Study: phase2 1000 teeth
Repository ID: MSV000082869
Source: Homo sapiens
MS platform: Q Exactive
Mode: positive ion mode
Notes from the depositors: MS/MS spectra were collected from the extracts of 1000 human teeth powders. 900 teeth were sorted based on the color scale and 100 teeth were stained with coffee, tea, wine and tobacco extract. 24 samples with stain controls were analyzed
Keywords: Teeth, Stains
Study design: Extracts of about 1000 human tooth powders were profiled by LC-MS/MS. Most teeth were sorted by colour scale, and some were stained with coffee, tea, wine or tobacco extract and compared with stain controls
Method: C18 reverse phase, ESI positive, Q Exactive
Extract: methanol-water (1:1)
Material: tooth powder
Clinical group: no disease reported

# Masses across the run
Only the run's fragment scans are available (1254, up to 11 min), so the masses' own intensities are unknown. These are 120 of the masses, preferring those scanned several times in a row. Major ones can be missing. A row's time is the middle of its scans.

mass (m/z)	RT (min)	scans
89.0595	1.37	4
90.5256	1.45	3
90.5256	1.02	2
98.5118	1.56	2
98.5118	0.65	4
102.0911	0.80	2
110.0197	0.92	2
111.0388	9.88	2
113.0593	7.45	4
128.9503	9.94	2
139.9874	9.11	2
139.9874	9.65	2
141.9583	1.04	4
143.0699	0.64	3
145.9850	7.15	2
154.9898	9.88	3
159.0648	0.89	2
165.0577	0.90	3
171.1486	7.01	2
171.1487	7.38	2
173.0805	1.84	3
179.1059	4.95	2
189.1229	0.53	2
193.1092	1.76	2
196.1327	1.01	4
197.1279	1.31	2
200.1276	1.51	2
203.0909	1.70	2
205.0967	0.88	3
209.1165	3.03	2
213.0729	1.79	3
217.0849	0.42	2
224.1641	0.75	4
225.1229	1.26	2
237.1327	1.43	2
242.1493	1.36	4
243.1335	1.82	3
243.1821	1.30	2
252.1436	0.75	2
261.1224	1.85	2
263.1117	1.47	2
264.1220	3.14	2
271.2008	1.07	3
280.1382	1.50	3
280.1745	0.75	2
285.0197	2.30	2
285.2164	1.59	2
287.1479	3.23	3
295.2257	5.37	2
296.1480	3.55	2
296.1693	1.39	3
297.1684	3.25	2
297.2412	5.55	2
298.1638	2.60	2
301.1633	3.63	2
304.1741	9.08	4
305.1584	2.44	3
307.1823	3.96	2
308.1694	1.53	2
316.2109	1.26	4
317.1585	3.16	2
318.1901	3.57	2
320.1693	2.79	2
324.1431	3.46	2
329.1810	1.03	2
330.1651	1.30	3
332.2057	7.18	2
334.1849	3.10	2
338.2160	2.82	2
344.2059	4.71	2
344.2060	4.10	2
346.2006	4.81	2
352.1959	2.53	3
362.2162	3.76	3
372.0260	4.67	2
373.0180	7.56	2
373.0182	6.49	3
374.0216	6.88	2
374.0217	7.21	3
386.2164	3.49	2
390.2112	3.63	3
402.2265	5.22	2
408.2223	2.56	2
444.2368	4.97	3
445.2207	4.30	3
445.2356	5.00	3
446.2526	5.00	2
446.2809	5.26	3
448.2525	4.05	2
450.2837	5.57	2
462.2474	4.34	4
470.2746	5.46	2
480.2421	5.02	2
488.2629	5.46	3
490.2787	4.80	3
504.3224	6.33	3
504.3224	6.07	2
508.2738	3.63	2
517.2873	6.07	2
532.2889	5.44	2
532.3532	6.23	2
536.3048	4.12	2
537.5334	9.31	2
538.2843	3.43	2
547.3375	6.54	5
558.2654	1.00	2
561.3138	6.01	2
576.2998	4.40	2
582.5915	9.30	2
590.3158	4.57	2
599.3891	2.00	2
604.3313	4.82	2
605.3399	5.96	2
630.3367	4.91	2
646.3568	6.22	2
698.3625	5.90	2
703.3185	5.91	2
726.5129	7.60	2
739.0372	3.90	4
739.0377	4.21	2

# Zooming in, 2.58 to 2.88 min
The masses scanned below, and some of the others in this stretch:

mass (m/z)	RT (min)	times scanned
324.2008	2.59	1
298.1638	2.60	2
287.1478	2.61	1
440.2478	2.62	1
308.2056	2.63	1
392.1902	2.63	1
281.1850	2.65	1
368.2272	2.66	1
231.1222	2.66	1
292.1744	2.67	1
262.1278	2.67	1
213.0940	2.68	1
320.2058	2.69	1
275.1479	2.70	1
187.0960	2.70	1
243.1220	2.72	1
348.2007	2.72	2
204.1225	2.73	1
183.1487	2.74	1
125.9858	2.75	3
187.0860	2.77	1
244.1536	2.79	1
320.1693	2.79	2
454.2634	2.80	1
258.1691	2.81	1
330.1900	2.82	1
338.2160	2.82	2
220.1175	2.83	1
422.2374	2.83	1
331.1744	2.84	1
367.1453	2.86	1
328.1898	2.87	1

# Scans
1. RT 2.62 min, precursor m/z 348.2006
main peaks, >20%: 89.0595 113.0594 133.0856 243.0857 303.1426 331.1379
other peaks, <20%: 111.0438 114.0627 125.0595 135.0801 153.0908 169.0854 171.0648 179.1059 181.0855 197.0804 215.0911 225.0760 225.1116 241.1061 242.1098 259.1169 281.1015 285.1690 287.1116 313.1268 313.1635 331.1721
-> Likely formula C16H26O7 ([M+NH4]+, ion C16H30NO7+). Estimated probability 0.76.
Peaks: 313.1635: C16H25O6+ (H2O + NH3 lost) | 303.1426: C14H23O7+ (C2H7N lost) | 285.1690: C15H25O5+ (CH5NO2 lost) | 259.1169: C12H19O6+ (C4H11NO lost) | 215.0911: C10H15O5+ | 181.0855: C10H13O3+ | 179.1059: C11H15O2+ | 171.0648: C8H11O4+ | 169.0854: C9H13O3+ | 153.0908: C9H13O2+ | 135.0801: C9H11O+ | 133.0856: C6H13O3+ | 125.0595: C7H9O2+ | 113.0594: C6H9O2+ | 111.0438: C6H7O2+ | 89.0595: C4H9O2+

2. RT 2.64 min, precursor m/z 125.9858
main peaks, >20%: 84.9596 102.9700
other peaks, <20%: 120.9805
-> Reads as calcium adduct ion (CaC3H4NO2+). Estimated probability 0.65.

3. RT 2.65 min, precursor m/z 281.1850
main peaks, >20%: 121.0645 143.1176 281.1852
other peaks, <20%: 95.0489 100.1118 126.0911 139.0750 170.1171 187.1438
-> The ion is C15H25N2O3+. Estimated probability 0.97.
Peaks: 281.1852: C15H25N2O3+ precursor | 187.1438: C9H19N2O2+ (C6H6O lost) | 170.1171: C9H16NO2+ | 143.1176: C7H15N2O+ | 139.0750: C8H11O2+ | 126.0911: C7H12NO+ | 121.0645: C8H9O+ | 100.1118: C6H14N+ | 95.0489: C6H7O+

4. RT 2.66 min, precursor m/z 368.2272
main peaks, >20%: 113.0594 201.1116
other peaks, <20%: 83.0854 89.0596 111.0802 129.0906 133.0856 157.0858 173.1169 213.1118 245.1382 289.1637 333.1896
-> Likely formula C16H30O8 ([M+NH4]+, ion C16H34NO8+). A better scan would help confirm this. Estimated probability 0.85.
Chance of each structure for C16H30O8 [M+NH4]+: O=C(O)CCCCCCC(=O)OCCOCCOCCOCCO 39% | O=C(CCCCCCC(=O)OCCOCCO)OCCOCCO (in silico) 4% | something else 57%
Peaks: 333.1896: C16H29O7+ (H2O + NH3 lost) | 289.1637: C14H25O6+ | 201.1116: C10H17O4+ | 173.1169: C9H17O3+ | 157.0858: C8H13O3+ | 133.0856: C6H13O3+ | 129.0906: C7H13O2+ | 113.0594: C6H9O2+ | 111.0802: C7H11O+ | 89.0596: C4H9O2+ | 83.0854: C6H11+

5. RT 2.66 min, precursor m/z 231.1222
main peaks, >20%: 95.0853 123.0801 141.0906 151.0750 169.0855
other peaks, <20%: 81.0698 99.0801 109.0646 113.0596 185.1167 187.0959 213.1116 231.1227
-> Likely formula C11H18O5 ([M+H]+, ion C11H19O5+). Estimated probability 0.84.
Peaks: 231.1227: C11H19O5+ precursor | 213.1116: C11H17O4+ (H2O lost) | 187.0959: C9H15O4+ (C2H4O lost) | 185.1167: C10H17O3+ (CH2O2 lost) | 169.0855: C9H13O3+ (C2H6O2 lost) | 151.0750: C9H11O2+ | 141.0906: C8H13O2+ (C3H6O3 lost) | 123.0801: C8H11O+ | 113.0596: C6H9O2+ | 109.0646: C7H9O+ | 99.0801: C6H11O+ | 95.0853: C7H11+ | 81.0698: C6H9+

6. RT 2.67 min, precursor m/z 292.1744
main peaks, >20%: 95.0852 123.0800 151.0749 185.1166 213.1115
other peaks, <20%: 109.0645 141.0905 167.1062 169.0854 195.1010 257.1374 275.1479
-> Likely formula C13H22O6 ([M+NH4]+, ion C13H26NO6+). Estimated probability 0.98.
Peaks: 275.1479: C13H23O6+ (NH3 lost) | 257.1374: C13H21O5+ (H2O + NH3 lost) | 213.1115: C11H17O4+ | 195.1010: C11H15O3+ | 185.1166: C10H17O3+ | 167.1062: C10H15O2+ | 151.0749: C9H11O2+ | 141.0905: C8H13O2+ | 123.0800: C8H11O+ | 109.0645: C7H9O+ | 95.0852: C7H11+

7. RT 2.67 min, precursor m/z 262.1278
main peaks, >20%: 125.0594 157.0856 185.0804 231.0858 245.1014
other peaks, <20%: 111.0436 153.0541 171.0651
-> The ion is C11H20NO6+. Estimated probability 1.00.
Peaks: 245.1014: C11H17O6+ (NH3 lost) | 231.0858: C10H15O6+ (CH5N lost) | 185.0804: C9H13O4+ (C2H7NO2 lost) | 171.0651: C8H11O4+ (C3H9NO2 lost) | 157.0856: C8H13O3+ | 153.0541: C8H9O3+ | 125.0594: C7H9O2+ | 111.0436: C6H7O2+

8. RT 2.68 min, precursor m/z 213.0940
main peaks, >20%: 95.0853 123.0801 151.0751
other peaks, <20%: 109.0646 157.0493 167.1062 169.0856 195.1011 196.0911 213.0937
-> Likely formula C11H16O2S ([M+H]+, ion C11H17O2S+). Estimated probability 0.87.
Peaks: 213.0937: C11H17O2S+ precursor | 167.1062: C10H15O2+ (CH2S lost) | 151.0751: C9H11O2+ (C2H6S lost) | 123.0801: C8H11O+ (C3H6OS lost) | 109.0646: C7H9O+ | 95.0853: C7H11+

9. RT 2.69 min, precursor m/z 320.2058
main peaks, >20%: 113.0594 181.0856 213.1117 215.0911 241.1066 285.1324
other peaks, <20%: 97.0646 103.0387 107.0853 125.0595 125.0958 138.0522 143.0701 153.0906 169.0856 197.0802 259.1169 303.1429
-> Ion formula probably C15H30NO6+. This ion alone may not settle the call. Much of the strong signal is not assigned to this ion.

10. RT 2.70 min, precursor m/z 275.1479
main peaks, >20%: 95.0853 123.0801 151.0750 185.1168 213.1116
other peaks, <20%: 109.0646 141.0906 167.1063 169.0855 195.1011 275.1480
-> Elutes with scan 6, and together they fit one molecule, C13H22O6, as [M+NH4]+ there and [M+H]+ here. That would make the ion C13H23O6+.
Peaks: 275.1480: C13H23O6+ precursor | 213.1116: C11H17O4+ (C2H6O2 lost) | 195.1011: C11H15O3+ | 185.1168: C10H17O3+ (C3H6O3 lost) | 169.0855: C9H13O3+ | 167.1063: C10H15O2+ | 151.0750: C9H11O2+ | 141.0906: C8H13O2+ | 123.0801: C8H11O+ | 109.0646: C7H9O+ | 95.0853: C7H11+

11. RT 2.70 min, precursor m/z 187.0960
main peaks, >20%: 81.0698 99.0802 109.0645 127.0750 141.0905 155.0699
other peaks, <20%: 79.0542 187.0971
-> The ion is C9H15O4+. Estimated probability 1.00.
Peaks: 187.0971: C9H15O4+ precursor | 155.0699: C8H11O3+ (CH4O lost) | 141.0905: C8H13O2+ (CH2O2 lost) | 127.0750: C7H11O2+ (C2H4O2 lost) | 109.0645: C7H9O+ (C2H6O3 lost) | 99.0802: C6H11O+ (C3H4O3 lost) | 81.0698: C6H9+ | 79.0542: C6H7+

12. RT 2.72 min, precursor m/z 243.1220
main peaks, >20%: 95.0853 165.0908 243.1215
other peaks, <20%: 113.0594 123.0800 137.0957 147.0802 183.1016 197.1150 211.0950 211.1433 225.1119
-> Likely formula C12H18O5 ([M+H]+, ion C12H19O5+). Estimated probability 0.83.
Peaks: 243.1215: C12H19O5+ precursor | 225.1119: C12H17O4+ (H2O lost) | 183.1016: C10H15O3+ (C2H4O2 lost) | 165.0908: C10H13O2+ (C2H6O3 lost) | 147.0802: C10H11O+ | 137.0957: C9H13O+ | 123.0800: C8H11O+ | 113.0594: C6H9O2+ | 95.0853: C7H11+

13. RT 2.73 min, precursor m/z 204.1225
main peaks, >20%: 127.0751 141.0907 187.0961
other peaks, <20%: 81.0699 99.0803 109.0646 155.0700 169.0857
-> The ion is C9H18NO4+. Estimated probability 1.00.
Peaks: 187.0961: C9H15O4+ (NH3 lost) | 169.0857: C9H13O3+ (H2O + NH3 lost) | 155.0700: C8H11O3+ | 141.0907: C8H13O2+ (CH5NO2 lost) | 127.0751: C7H11O2+ (C2H7NO2 lost) | 109.0646: C7H9O+ | 99.0803: C6H11O+ | 81.0699: C6H9+

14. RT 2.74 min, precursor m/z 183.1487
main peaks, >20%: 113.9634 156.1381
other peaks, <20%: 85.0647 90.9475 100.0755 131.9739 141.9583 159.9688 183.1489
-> Likely formula C10H18N2O ([M+H]+, ion C10H19N2O+). Estimated probability 0.89.
Peaks: 183.1489: C10H19N2O+ precursor | 156.1381: C9H18NO+ (HCN lost) | 100.0755: C5H10NO+ (C5H9N lost) | 85.0647: C5H9O+ (C5H10N2 lost)

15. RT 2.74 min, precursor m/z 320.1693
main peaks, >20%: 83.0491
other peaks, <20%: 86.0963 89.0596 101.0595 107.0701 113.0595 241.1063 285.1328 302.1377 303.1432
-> The ion is C14H26NO7+. Estimated probability 0.97.
Peaks: 303.1432: C14H23O7+ (NH3 lost) | 285.1328: C14H21O6+ (H2O + NH3 lost) | 241.1063: C12H17O5+ | 113.0595: C6H9O2+ | 107.0701: C4H11O3+ | 101.0595: C5H9O2+ | 89.0596: C4H9O2+ | 83.0491: C5H7O+

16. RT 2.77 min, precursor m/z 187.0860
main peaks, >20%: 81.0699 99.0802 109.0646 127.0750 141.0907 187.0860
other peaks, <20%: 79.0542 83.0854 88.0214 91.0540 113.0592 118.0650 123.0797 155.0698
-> Ion formula probably C11H11N2O+. A better scan would help confirm this.

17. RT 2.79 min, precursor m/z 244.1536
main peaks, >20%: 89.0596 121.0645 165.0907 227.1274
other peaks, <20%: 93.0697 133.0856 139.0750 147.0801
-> The ion is C12H22NO4+. Estimated probability 0.99. Class: Phenol ethers.
Peaks: 227.1274: C12H19O4+ (NH3 lost) | 165.0907: C10H13O2+ | 147.0801: C10H11O+ | 139.0750: C8H11O2+ | 133.0856: C6H13O3+ | 121.0645: C8H9O+ | 93.0697: C7H9+ | 89.0596: C4H9O2+

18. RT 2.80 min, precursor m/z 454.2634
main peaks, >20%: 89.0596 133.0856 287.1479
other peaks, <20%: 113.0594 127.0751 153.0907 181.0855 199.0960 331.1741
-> Likely formula C20H36O10 ([M+NH4]+, ion C20H40NO10+). Estimated probability 0.97.
Peaks: 199.0960: C10H15O4+ | 181.0855: C10H13O3+ | 153.0907: C9H13O2+ | 133.0856: C6H13O3+ | 127.0751: C7H11O2+ | 113.0594: C6H9O2+ | 89.0596: C4H9O2+

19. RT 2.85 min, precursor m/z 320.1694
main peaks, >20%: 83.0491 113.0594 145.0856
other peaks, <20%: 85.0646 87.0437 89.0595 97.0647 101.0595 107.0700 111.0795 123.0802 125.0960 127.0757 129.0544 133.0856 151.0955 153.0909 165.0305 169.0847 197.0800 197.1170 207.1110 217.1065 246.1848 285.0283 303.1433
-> Likely formula C14H22O7 ([M+NH4]+, ion C14H26NO7+). Estimated probability 0.86.
Peaks: 303.1433: C14H23O7+ (NH3 lost) | 217.1065: C10H17O5+ | 197.1170: C11H17O3+ | 169.0847: C9H13O3+ | 153.0909: C9H13O2+ | 151.0955: C6H15O4+ | 145.0856: C7H13O3+ | 133.0856: C6H13O3+ | 129.0544: C6H9O3+ | 127.0757: C7H11O2+ | 125.0960: C8H13O+ | 123.0802: C8H11O+ | 113.0594: C6H9O2+ | 111.0795: C7H11O+ | 107.0700: C4H11O3+ | 101.0595: C5H9O2+ | 97.0647: C6H9O+ | 89.0595: C4H9O2+ | 87.0437: C4H7O2+ | 85.0646: C5H9O+ | 83.0491: C5H7O+

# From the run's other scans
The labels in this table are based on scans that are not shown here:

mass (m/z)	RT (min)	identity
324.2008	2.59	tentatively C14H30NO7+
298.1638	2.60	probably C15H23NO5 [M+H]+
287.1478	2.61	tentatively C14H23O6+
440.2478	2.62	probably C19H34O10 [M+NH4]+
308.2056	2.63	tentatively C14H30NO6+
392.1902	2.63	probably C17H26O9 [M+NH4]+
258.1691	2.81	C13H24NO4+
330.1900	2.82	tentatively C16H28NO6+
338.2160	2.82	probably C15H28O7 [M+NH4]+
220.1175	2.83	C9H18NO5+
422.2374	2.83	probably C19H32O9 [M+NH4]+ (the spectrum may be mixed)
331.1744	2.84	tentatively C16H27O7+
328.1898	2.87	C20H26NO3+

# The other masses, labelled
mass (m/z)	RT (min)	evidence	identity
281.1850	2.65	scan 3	C15H25N2O3+
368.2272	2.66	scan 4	probably C16H30O8 [M+NH4]+
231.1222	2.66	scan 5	probably C11H18O5 [M+H]+
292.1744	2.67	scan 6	probably C13H22O6 [M+NH4]+
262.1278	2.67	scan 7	C11H20NO6+
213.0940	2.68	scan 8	probably C11H16O2S [M+H]+
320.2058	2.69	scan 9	tentatively C15H30NO6+ (the spectrum may be mixed)
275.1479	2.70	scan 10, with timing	probably [M+H]+ of the molecule that gives 292.1744 (C13H22O6)
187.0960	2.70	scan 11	C9H15O4+
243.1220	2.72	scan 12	probably C12H18O5 [M+H]+
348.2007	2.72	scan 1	probably C16H26O7 [M+NH4]+
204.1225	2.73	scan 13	C9H18NO4+
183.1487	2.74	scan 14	probably C10H18N2O [M+H]+
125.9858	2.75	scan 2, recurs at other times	probably a calcium adduct ion (perhaps background, or a peak's tail)
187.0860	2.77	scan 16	tentatively C11H11N2O+
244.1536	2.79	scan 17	C12H22NO4+
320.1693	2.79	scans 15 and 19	probably C14H22O7 [M+NH4]+
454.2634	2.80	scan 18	probably C20H36O10 [M+NH4]+
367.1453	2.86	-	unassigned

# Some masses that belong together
- At 2.67 min, 2 masses probably come from one molecule, C13H22O6: 292.1744 [M+NH4]+ and 275.1479 [M+H]+.